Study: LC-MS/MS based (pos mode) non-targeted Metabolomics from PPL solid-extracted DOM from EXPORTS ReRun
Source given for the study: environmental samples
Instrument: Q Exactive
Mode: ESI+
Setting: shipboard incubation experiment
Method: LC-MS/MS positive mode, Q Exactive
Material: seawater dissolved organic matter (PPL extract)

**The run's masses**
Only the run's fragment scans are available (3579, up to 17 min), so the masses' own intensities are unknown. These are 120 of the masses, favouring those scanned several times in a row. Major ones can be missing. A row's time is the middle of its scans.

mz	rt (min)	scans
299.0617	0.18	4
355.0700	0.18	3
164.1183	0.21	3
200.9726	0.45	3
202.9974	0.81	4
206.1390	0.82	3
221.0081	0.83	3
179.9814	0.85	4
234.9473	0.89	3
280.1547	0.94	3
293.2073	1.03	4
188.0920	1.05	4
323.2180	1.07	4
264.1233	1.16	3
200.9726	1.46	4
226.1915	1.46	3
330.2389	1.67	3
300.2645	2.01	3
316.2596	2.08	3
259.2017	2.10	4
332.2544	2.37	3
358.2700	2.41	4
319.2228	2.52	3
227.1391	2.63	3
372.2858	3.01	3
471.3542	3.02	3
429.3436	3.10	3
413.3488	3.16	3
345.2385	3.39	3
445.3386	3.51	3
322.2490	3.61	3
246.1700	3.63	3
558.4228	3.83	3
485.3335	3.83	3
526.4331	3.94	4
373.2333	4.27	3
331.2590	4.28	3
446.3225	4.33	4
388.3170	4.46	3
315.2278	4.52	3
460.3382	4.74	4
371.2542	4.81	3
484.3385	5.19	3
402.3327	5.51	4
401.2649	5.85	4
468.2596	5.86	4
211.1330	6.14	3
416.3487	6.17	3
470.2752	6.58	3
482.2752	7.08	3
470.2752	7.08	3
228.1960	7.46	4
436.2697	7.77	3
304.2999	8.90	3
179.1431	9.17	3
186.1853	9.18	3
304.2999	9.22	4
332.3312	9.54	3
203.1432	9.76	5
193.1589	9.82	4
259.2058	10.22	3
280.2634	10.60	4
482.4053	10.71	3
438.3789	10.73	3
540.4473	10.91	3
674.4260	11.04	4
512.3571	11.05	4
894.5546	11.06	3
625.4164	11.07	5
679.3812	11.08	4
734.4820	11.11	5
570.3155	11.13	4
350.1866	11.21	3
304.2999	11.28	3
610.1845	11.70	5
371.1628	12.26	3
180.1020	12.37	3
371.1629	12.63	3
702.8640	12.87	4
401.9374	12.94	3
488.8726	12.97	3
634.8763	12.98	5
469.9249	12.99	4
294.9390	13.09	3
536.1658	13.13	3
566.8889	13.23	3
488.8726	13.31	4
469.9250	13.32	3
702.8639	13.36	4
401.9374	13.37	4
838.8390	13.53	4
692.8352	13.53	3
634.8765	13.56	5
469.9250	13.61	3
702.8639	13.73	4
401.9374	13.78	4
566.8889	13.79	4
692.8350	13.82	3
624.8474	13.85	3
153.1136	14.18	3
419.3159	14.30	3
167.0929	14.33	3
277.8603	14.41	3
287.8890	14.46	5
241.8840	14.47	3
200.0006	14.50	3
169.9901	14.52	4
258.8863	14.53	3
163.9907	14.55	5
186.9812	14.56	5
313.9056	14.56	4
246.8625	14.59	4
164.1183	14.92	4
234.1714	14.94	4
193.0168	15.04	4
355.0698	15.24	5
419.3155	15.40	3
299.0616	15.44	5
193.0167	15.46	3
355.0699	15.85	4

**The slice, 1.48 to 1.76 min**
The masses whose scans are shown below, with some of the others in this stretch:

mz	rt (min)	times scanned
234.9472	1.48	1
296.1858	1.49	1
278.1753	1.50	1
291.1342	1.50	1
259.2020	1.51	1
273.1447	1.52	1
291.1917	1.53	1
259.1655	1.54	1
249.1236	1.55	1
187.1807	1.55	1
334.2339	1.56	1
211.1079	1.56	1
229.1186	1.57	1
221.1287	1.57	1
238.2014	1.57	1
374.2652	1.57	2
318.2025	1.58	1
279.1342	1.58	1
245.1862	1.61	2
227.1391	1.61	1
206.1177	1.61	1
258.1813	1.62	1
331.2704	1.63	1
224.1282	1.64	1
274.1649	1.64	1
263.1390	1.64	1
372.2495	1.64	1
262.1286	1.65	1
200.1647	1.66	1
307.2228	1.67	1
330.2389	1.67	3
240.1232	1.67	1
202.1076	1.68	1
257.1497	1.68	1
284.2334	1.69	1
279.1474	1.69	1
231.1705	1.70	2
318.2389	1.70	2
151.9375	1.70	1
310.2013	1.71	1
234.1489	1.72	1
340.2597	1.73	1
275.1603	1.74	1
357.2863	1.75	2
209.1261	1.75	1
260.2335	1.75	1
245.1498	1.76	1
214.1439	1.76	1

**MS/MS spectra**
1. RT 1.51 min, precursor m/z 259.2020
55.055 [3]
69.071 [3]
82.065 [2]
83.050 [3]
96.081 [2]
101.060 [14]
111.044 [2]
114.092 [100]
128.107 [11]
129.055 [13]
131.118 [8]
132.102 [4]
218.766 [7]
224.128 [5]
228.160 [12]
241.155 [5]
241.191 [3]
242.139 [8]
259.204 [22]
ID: C13H27N2O3+; most likely C13H26N2O3 as [M+H]+. No structure assigned. Estimated probability 0.98.
Annotated peaks: 101.060: C5H9O2+; 114.092: C6H12NO+; 128.107: C7H14NO+; 129.055: C6H9O3+; 131.118: C6H15N2O+; 132.102: C6H14NO2+; 228.160: C12H22NO3+ (CH5N lost); 259.204: precursor

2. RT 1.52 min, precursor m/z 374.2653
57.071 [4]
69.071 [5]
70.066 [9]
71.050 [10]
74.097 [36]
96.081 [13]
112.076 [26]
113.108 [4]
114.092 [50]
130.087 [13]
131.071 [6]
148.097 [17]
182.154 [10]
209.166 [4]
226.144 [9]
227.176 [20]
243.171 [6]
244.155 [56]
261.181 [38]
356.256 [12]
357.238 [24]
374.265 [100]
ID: C18H36N3O5+; most likely C18H35N3O5 as [M+H]+. No structure assigned. Estimated probability 0.99.
Candidates for C18H35N3O5 [M+H]+, with the chance of each: 12% 6-amino-7-(6-aminohexanoylamino)dodecanedioic acid, NCCCCCC(=O)NC(CCCCC(=O)O)C(N)CCCCC(=O)O; 6% NCCCCCC(=O)NCCCCCC(=O)NCCCC(O)CC(=O)O (in silico); 82% something else
Annotated peaks: 57.071: C4H9+; 69.071: C5H9+; 70.066: C4H8N+; 71.050: C4H7O+; 74.097: C4H12N+; 96.081: C6H10N+; 112.076: C6H10NO+; 113.108: C6H13N2+; 114.092: C6H12NO+; 130.087: C6H12NO2+; 131.071: C6H11O3+; 148.097: C6H14NO3+; 182.154: C11H20NO+; 209.166: C12H21N2O+; 226.144: C12H20NO3+; 227.176: C12H23N2O2+; 243.171: C12H23N2O3+; 244.155: C12H22NO4+; 261.181: C12H25N2O4+; 356.256: C18H34N3O4+ (H2O lost); 357.238: C18H33N2O5+ (NH3 lost); 374.265: precursor

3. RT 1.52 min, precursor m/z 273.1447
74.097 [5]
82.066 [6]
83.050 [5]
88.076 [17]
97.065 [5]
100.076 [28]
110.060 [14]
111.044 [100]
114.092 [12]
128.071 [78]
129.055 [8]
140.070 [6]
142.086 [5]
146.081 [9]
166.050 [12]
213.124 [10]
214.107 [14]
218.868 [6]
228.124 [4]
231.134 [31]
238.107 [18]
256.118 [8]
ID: Composition C12H21N2O5+; not identified further. Estimated probability 0.99.
Annotated peaks: 74.097: C4H12N+; 82.066: C5H8N+; 83.050: C5H7O+; 88.076: C4H10NO+; 97.065: C6H9O+; 100.076: C5H10NO+; 110.060: C6H8NO+; 111.044: C6H7O2+; 114.092: C6H12NO+; 128.071: C6H10NO2+; 129.055: C6H9O3+; 140.070: C7H10NO2+; 142.086: C7H12NO2+; 146.081: C6H12NO3+; 213.124: C10H17N2O3+ (C2H4O2 lost); 214.107: C10H16NO4+ (C2H5NO lost); 228.124: C11H18NO4+ (CH3NO lost); 231.134: C10H19N2O4+ (C2H2O lost); 238.107: C12H16NO4+ (H2O + NH3 lost); 256.118: C12H18NO5+ (NH3 lost)

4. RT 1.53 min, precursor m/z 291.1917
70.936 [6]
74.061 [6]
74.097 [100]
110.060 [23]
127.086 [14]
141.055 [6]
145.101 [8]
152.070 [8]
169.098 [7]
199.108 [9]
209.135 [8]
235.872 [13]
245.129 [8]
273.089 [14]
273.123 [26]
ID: By mass alone: 127.086 C6H11N2O+, 74.097 C4H12N+, 74.061 C3H8NO+. Formula candidates: C13H27N2O5+ 0.40. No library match.

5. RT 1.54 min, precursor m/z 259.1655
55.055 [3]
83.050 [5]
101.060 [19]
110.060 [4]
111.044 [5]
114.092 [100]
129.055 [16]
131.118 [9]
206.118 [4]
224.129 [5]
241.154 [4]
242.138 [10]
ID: C12H23N2O4+; most likely C12H22N2O4 as [M+H]+. No structure assigned. Estimated probability 0.96.
Candidates for C12H22N2O4 [M+H]+, with the chance of each: 15% NC(=O)CCCCCNC(=O)CCCCC(=O)O (in silico); 85% something else
Annotated peaks: 83.050: C5H7O+; 101.060: C5H9O2+; 111.044: C6H7O2+; 114.092: C6H12NO+; 129.055: C6H9O3+; 131.118: C6H15N2O+; 206.118: C12H16NO2+ (2 H2O + NH3 lost); 224.129: C12H18NO3+ (H2O + NH3 lost)

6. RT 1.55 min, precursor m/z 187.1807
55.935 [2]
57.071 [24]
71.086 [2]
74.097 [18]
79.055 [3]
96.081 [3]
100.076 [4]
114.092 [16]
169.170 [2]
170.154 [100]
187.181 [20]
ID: C10H23N2O+; most likely C10H22N2O as [M+H]+. No structure assigned. Estimated probability 0.98.
Annotated peaks: 57.071: C4H9+; 74.097: C4H12N+; 100.076: C5H10NO+ (C5H13N lost); 114.092: C6H12NO+ (C4H11N lost); 170.154: C10H20NO+ (NH3 lost); 187.181: precursor

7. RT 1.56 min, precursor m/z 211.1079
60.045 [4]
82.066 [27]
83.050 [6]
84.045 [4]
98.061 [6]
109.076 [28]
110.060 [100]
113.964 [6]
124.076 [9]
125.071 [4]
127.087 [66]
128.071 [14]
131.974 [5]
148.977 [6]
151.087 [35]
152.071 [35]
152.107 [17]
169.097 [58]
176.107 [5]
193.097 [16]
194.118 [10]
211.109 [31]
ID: Composition C10H15N2O3+; not identified further. Estimated probability 0.99.
Annotated peaks: 60.045: C2H6NO+; 82.066: C5H8N+; 83.050: C5H7O+; 84.045: C4H6NO+; 98.061: C5H8NO+; 109.076: C6H9N2+; 110.060: C6H8NO+; 124.076: C7H10NO+ (C3H5NO2 lost); 125.071: C6H9N2O+ (C4H6O2 lost); 127.087: C6H11N2O+ (C4H4O2 lost); 128.071: C6H10NO2+ (C4H5NO lost); 151.087: C8H11N2O+ (C2H4O2 lost); 152.071: C8H10NO2+ (C2H5NO lost); 152.107: C9H14NO+ (CHNO2 lost); 169.097: C8H13N2O2+ (C2H2O lost); 193.097: C10H13N2O2+ (H2O lost); 211.109: precursor

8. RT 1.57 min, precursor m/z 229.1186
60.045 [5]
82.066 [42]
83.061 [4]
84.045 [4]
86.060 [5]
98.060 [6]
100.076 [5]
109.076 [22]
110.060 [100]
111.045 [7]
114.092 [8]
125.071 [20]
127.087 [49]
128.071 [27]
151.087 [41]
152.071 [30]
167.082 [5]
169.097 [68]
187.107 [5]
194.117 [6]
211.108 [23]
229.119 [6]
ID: Composition C10H17N2O4+; not identified further. Estimated probability 1.00.
Annotated peaks: 60.045: C2H6NO+; 82.066: C5H8N+; 83.061: C4H7N2+; 84.045: C4H6NO+; 86.060: C4H8NO+; 98.060: C5H8NO+; 100.076: C5H10NO+; 109.076: C6H9N2+; 110.060: C6H8NO+; 111.045: C6H7O2+; 114.092: C6H12NO+; 125.071: C6H9N2O+; 127.087: C6H11N2O+; 128.071: C6H10NO2+; 151.087: C8H11N2O+ (C2H6O3 lost); 152.071: C8H10NO2+ (C2H7NO2 lost); 167.082: C8H11N2O2+ (C2H6O2 lost); 169.097: C8H13N2O2+ (C2H4O2 lost); 187.107: C8H15N2O3+ (C2H2O lost); 211.108: C10H15N2O3+ (H2O lost); 229.119: precursor

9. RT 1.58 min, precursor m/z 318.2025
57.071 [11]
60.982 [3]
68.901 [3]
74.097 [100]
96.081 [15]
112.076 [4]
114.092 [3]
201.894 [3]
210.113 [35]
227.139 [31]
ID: Neutral losses: C3H9NO2 to 227.139. By mass alone: 96.081 C6H10N+, 74.097 C4H12N+. Formula: undetermined. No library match.

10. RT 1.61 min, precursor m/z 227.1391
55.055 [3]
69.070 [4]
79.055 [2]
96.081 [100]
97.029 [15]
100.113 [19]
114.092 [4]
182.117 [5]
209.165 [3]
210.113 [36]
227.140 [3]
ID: Composition C11H19N2O3+; not identified further. Estimated probability 0.99.
Annotated peaks: 69.070: C5H9+; 96.081: C6H10N+; 97.029: C5H5O2+; 100.113: C6H14N+; 182.117: C10H16NO2+ (CH3NO lost); 210.113: C11H16NO3+ (NH3 lost); 227.140: precursor

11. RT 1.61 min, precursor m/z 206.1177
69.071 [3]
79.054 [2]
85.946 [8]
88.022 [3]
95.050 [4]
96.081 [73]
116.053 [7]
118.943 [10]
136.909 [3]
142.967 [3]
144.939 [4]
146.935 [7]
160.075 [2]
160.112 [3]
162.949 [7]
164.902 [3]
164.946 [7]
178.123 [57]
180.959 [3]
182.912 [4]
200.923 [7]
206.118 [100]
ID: Composition C12H16NO2+; not identified further. Another ion of the same compound would help confirm this. Estimated probability 0.98.
Annotated peaks: 69.071: C5H9+; 95.050: C6H7O+; 96.081: C6H10N+; 178.123: C11H16NO+ (CO lost); 206.118: precursor

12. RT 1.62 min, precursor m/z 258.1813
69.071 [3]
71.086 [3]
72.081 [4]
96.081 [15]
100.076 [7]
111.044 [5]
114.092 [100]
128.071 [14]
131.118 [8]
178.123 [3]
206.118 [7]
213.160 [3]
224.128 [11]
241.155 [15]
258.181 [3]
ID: Composition C12H24N3O3+; not identified further. Estimated probability 1.00.
Annotated peaks: 96.081: C6H10N+; 100.076: C5H10NO+; 111.044: C6H7O2+; 114.092: C6H12NO+; 128.071: C6H10NO2+; 131.118: C6H15N2O+; 241.155: C12H21N2O3+ (NH3 lost); 258.181: precursor

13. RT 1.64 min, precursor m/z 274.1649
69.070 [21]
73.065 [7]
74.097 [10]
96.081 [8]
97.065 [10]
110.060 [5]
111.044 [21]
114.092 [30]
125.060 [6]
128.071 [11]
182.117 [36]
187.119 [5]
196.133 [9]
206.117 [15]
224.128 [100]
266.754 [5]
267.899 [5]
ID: C13H24NO5+; most likely C13H23NO5 as [M+H]+. No structure assigned. Estimated probability 0.92. Class: Fatty Acyls.
Candidates for C13H23NO5 [M+H]+, with the chance of each: 24% 6-[(6-methoxy-6-oxohexyl)amino]-6-oxohexanoic acid, COC(=O)CCCCCNC(=O)CCCCC(=O)O; 16% O=C(O)CCCCCNC(=O)CCCCCC(=O)O (in silico); 60% something else
Annotated peaks: 69.070: C5H9+; 73.065: C4H9O+; 74.097: C4H12N+; 96.081: C6H10N+; 97.065: C6H9O+; 110.060: C6H8NO+; 111.044: C6H7O2+; 114.092: C6H12NO+; 125.060: C7H9O2+; 128.071: C6H10NO2+; 182.117: C10H16NO2+ (C3H8O3 lost); 196.133: C11H18NO2+ (C2H6O3 lost); 206.117: C12H16NO2+; 224.128: C12H18NO3+

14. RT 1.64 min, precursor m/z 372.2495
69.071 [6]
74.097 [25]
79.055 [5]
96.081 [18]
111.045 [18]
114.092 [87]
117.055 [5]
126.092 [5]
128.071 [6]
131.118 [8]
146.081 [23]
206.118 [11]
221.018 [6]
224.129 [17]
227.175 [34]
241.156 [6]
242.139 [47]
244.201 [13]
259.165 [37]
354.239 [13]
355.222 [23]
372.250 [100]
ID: C18H34N3O5+; most likely C18H33N3O5 as [M+H]+. No structure assigned. Estimated probability 0.91.
Annotated peaks: 69.071: C5H9+; 74.097: C4H12N+; 79.055: C6H7+; 96.081: C6H10N+; 111.045: C6H7O2+; 114.092: C6H12NO+; 117.055: C5H9O3+; 126.092: C7H12NO+; 128.071: C6H10NO2+; 131.118: C6H15N2O+; 146.081: C6H12NO3+; 224.129: C12H18NO3+; 227.175: C12H23N2O2+; 241.156: C12H21N2O3+; 242.139: C12H20NO4+; 259.165: C12H23N2O4+; 354.239: C18H32N3O4+ (H2O lost); 372.250: precursor

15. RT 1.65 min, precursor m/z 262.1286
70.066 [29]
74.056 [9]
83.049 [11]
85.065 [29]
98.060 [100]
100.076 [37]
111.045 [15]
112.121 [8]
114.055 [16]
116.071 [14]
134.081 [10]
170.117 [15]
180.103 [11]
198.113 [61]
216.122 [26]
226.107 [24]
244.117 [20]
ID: C11H20NO6+; most likely C11H19NO6 as [M+H]+. No structure assigned. Estimated probability 0.91.
Annotated peaks: 70.066: C4H8N+; 83.049: C5H7O+; 85.065: C5H9O+; 98.060: C5H8NO+; 100.076: C5H10NO+; 111.045: C6H7O2+; 114.055: C5H8NO2+; 116.071: C5H10NO2+; 134.081: C5H12NO3+; 180.103: C10H14NO2+; 198.113: C10H16NO3+ (CH2O2 + H2O lost); 226.107: C11H16NO4+ (2 H2O lost)

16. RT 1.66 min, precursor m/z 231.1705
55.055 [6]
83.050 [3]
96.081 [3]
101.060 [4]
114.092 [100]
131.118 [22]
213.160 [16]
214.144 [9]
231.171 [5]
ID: Composition C11H23N2O3+; not identified further. Estimated probability 0.96.
Candidates for C11H22N2O3 [M+H]+, with the chance of each: 25% 6-(5-hydroxypentanoylamino)hexanamide, NC(=O)CCCCCNC(=O)CCCCO; 75% something else
Annotated peaks: 55.055: C4H7+; 114.092: C6H12NO+; 131.118: C6H15N2O+; 213.160: C11H21N2O2+ (H2O lost); 214.144: C11H20NO3+ (NH3 lost); 231.171: precursor

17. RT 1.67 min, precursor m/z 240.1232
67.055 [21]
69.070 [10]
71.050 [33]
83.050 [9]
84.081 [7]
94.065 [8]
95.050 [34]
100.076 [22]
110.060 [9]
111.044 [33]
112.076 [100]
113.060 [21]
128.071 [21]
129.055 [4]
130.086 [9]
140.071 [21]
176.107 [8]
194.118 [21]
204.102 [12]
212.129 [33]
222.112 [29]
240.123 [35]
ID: Composition C12H18NO4+; not identified further. Estimated probability 1.00.
Annotated peaks: 67.055: C5H7+; 69.070: C5H9+; 71.050: C4H7O+; 83.050: C5H7O+; 84.081: C5H10N+; 94.065: C6H8N+; 95.050: C6H7O+; 100.076: C5H10NO+; 110.060: C6H8NO+; 111.044: C6H7O2+; 112.076: C6H10NO+; 113.060: C6H9O2+; 128.071: C6H10NO2+; 130.086: C6H12NO2+; 140.071: C7H10NO2+; 176.107: C11H14NO+ (CH2O2 + H2O lost); 194.118: C11H16NO2+ (CH2O2 lost); 204.102: C12H14NO2+ (2 H2O lost); 212.129: C11H18NO3+ (CO lost); 222.112: C12H16NO3+ (H2O lost); 240.123: precursor

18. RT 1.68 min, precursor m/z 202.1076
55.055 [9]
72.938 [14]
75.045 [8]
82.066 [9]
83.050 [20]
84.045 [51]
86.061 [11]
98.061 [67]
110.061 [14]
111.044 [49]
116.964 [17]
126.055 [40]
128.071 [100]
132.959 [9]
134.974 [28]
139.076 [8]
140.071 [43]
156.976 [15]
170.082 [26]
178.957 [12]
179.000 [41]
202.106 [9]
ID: Composition C9H16NO4+; not identified further. Estimated probability 1.00.
Annotated peaks: 55.055: C4H7+; 75.045: C3H7O2+; 82.066: C5H8N+; 83.050: C5H7O+; 84.045: C4H6NO+; 86.061: C4H8NO+; 98.061: C5H8NO+; 110.061: C6H8NO+ (C3H8O3 lost); 111.044: C6H7O2+ (C3H9NO2 lost); 126.055: C6H8NO2+ (C3H8O2 lost); 128.071: C6H10NO2+ (C3H6O2 lost); 139.076: C8H11O2+ (CH5NO2 lost); 140.071: C7H10NO2+ (C2H6O2 lost); 170.082: C8H12NO3+ (CH4O lost); 202.106: precursor

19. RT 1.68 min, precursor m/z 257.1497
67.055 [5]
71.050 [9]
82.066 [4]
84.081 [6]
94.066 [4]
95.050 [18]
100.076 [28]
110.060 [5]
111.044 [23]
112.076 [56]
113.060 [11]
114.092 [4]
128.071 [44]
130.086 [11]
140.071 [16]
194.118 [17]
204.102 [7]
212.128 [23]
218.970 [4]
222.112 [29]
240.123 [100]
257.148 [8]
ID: Composition C12H21N2O4+; not identified further. Estimated probability 0.99.
Annotated peaks: 67.055: C5H7+; 71.050: C4H7O+; 84.081: C5H10N+; 95.050: C6H7O+; 100.076: C5H10NO+; 110.060: C6H8NO+; 111.044: C6H7O2+; 112.076: C6H10NO+; 113.060: C6H9O2+; 114.092: C6H12NO+; 128.071: C6H10NO2+; 130.086: C6H12NO2+; 140.071: C7H10NO2+; 194.118: C11H16NO2+ (CH5NO2 lost); 204.102: C12H14NO2+ (2 H2O + NH3 lost); 212.128: C11H18NO3+ (CH3NO lost); 222.112: C12H16NO3+ (H2O + NH3 lost); 240.123: C12H18NO4+ (NH3 lost); 257.148: precursor

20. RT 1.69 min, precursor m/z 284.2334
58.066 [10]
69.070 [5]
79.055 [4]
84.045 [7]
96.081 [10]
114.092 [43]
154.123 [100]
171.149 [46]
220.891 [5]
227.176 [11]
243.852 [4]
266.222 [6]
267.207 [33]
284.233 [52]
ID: C15H30N3O2+; most likely C15H29N3O2 as [M+H]+. No structure assigned. Estimated probability 0.98.
Annotated peaks: 58.066: C3H8N+; 69.070: C5H9+; 79.055: C6H7+; 84.045: C4H6NO+; 96.081: C6H10N+; 114.092: C6H12NO+; 154.123: C9H16NO+; 171.149: C9H19N2O+; 227.176: C12H23N2O2+ (C3H7N lost); 267.207: C15H27N2O2+ (NH3 lost); 284.233: precursor

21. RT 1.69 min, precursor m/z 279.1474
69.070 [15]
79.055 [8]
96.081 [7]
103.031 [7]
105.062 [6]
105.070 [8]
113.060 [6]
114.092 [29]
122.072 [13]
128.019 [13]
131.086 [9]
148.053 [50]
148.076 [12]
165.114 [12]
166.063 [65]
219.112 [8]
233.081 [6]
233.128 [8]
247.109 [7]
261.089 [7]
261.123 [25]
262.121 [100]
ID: Neutral losses: NH3 to 262.121. By mass alone: 148.076 C9H10NO+, 131.086 C10H11+, 122.072 C6H8N3+, 114.092 C6H12NO+, 113.060 C6H9O2+, 105.070 C8H9+, 96.081 C6H10N+, 69.070 C5H9+. Formula: undetermined. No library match.

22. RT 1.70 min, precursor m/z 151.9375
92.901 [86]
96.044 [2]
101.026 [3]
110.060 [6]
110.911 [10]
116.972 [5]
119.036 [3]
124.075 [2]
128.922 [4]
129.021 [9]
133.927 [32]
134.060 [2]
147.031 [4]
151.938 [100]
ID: Reads as inorganic or metal-containing ion. Estimated probability 0.80.

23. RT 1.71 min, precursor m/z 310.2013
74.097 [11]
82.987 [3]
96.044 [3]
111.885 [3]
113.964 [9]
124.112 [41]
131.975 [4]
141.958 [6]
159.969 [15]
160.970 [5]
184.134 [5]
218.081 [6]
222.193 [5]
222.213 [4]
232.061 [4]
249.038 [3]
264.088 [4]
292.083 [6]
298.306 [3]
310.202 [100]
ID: Best ion formula, uncertain: C17H28NO4+. Estimated probability 0.89.
Annotated peaks: 74.097: C4H12N+; 96.044: C5H6NO+; 124.112: C8H14N+; 184.134: C10H18NO2+; 310.202: precursor

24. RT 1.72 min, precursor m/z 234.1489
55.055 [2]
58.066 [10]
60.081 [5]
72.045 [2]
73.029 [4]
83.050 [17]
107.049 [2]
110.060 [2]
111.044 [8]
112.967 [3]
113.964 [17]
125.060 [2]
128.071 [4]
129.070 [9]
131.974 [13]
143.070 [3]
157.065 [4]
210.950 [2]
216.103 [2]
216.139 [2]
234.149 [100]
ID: Composition C14H20NO2+; not identified further. Estimated probability 0.97.
Annotated peaks: 55.055: C4H7+; 58.066: C3H8N+; 60.081: C3H10N+; 72.045: C3H6NO+; 73.029: C3H5O2+; 83.050: C5H7O+; 107.049: C7H7O+; 110.060: C6H8NO+; 111.044: C6H7O2+; 125.060: C7H9O2+; 128.071: C6H10NO2+; 129.070: C10H9+; 157.065: C11H9O+; 216.139: C14H18NO+ (H2O lost); 234.149: precursor

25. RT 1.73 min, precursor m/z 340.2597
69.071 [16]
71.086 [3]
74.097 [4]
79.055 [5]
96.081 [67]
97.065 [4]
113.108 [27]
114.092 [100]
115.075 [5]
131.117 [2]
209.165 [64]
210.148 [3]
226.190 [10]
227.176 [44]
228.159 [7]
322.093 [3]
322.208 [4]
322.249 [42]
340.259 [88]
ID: Composition C18H34N3O3+; not identified further. Estimated probability 0.99.
Annotated peaks: 69.071: C5H9+; 74.097: C4H12N+; 79.055: C6H7+; 96.081: C6H10N+; 113.108: C6H13N2+; 114.092: C6H12NO+; 115.075: C6H11O2+; 209.165: C12H21N2O+; 227.176: C12H23N2O2+; 322.249: C18H32N3O2+ (H2O lost); 340.259: precursor

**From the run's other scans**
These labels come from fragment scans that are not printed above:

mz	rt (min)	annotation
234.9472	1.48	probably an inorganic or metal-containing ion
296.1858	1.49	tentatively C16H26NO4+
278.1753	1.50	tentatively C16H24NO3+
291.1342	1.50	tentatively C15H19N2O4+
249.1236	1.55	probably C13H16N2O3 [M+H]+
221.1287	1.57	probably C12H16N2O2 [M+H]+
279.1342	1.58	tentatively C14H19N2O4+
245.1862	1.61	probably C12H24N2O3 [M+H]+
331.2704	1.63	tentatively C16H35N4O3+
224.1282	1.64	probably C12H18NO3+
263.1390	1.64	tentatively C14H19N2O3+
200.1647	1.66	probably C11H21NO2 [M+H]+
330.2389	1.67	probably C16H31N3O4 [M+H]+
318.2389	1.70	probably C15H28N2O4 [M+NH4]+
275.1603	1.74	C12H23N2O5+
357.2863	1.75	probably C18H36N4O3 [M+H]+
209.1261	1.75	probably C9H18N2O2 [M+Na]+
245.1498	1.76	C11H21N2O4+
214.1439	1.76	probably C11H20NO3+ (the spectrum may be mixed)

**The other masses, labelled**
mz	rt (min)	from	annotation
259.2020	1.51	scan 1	probably C13H26N2O3 [M+H]+
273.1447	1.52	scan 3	C12H21N2O5+
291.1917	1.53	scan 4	no label
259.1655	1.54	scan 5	probably C12H22N2O4 [M+H]+
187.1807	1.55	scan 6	probably C10H22N2O [M+H]+
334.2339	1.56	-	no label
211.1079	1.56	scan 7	C10H15N2O3+
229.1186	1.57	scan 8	C10H17N2O4+
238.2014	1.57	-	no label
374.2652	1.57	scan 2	probably C18H35N3O5 [M+H]+
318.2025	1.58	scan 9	no label
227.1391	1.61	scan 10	C11H19N2O3+
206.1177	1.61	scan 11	probably C12H16NO2+
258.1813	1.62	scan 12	C12H24N3O3+
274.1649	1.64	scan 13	probably C13H23NO5 [M+H]+
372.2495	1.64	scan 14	probably C18H33N3O5 [M+H]+
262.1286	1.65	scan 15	probably C11H19NO6 [M+H]+
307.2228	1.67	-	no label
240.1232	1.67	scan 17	C12H18NO4+
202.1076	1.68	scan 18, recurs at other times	C9H16NO4+ (perhaps background, or a peak's tail)
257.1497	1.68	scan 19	C12H21N2O4+
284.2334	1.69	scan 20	probably C15H29N3O2 [M+H]+
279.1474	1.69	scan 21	no label
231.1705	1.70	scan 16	C11H23N2O3+
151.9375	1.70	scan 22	probably an inorganic or metal-containing ion
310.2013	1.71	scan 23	tentatively C17H28NO4+
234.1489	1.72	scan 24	C14H20NO2+
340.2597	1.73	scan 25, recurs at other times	C18H34N3O3+ (perhaps background, or a peak's tail)
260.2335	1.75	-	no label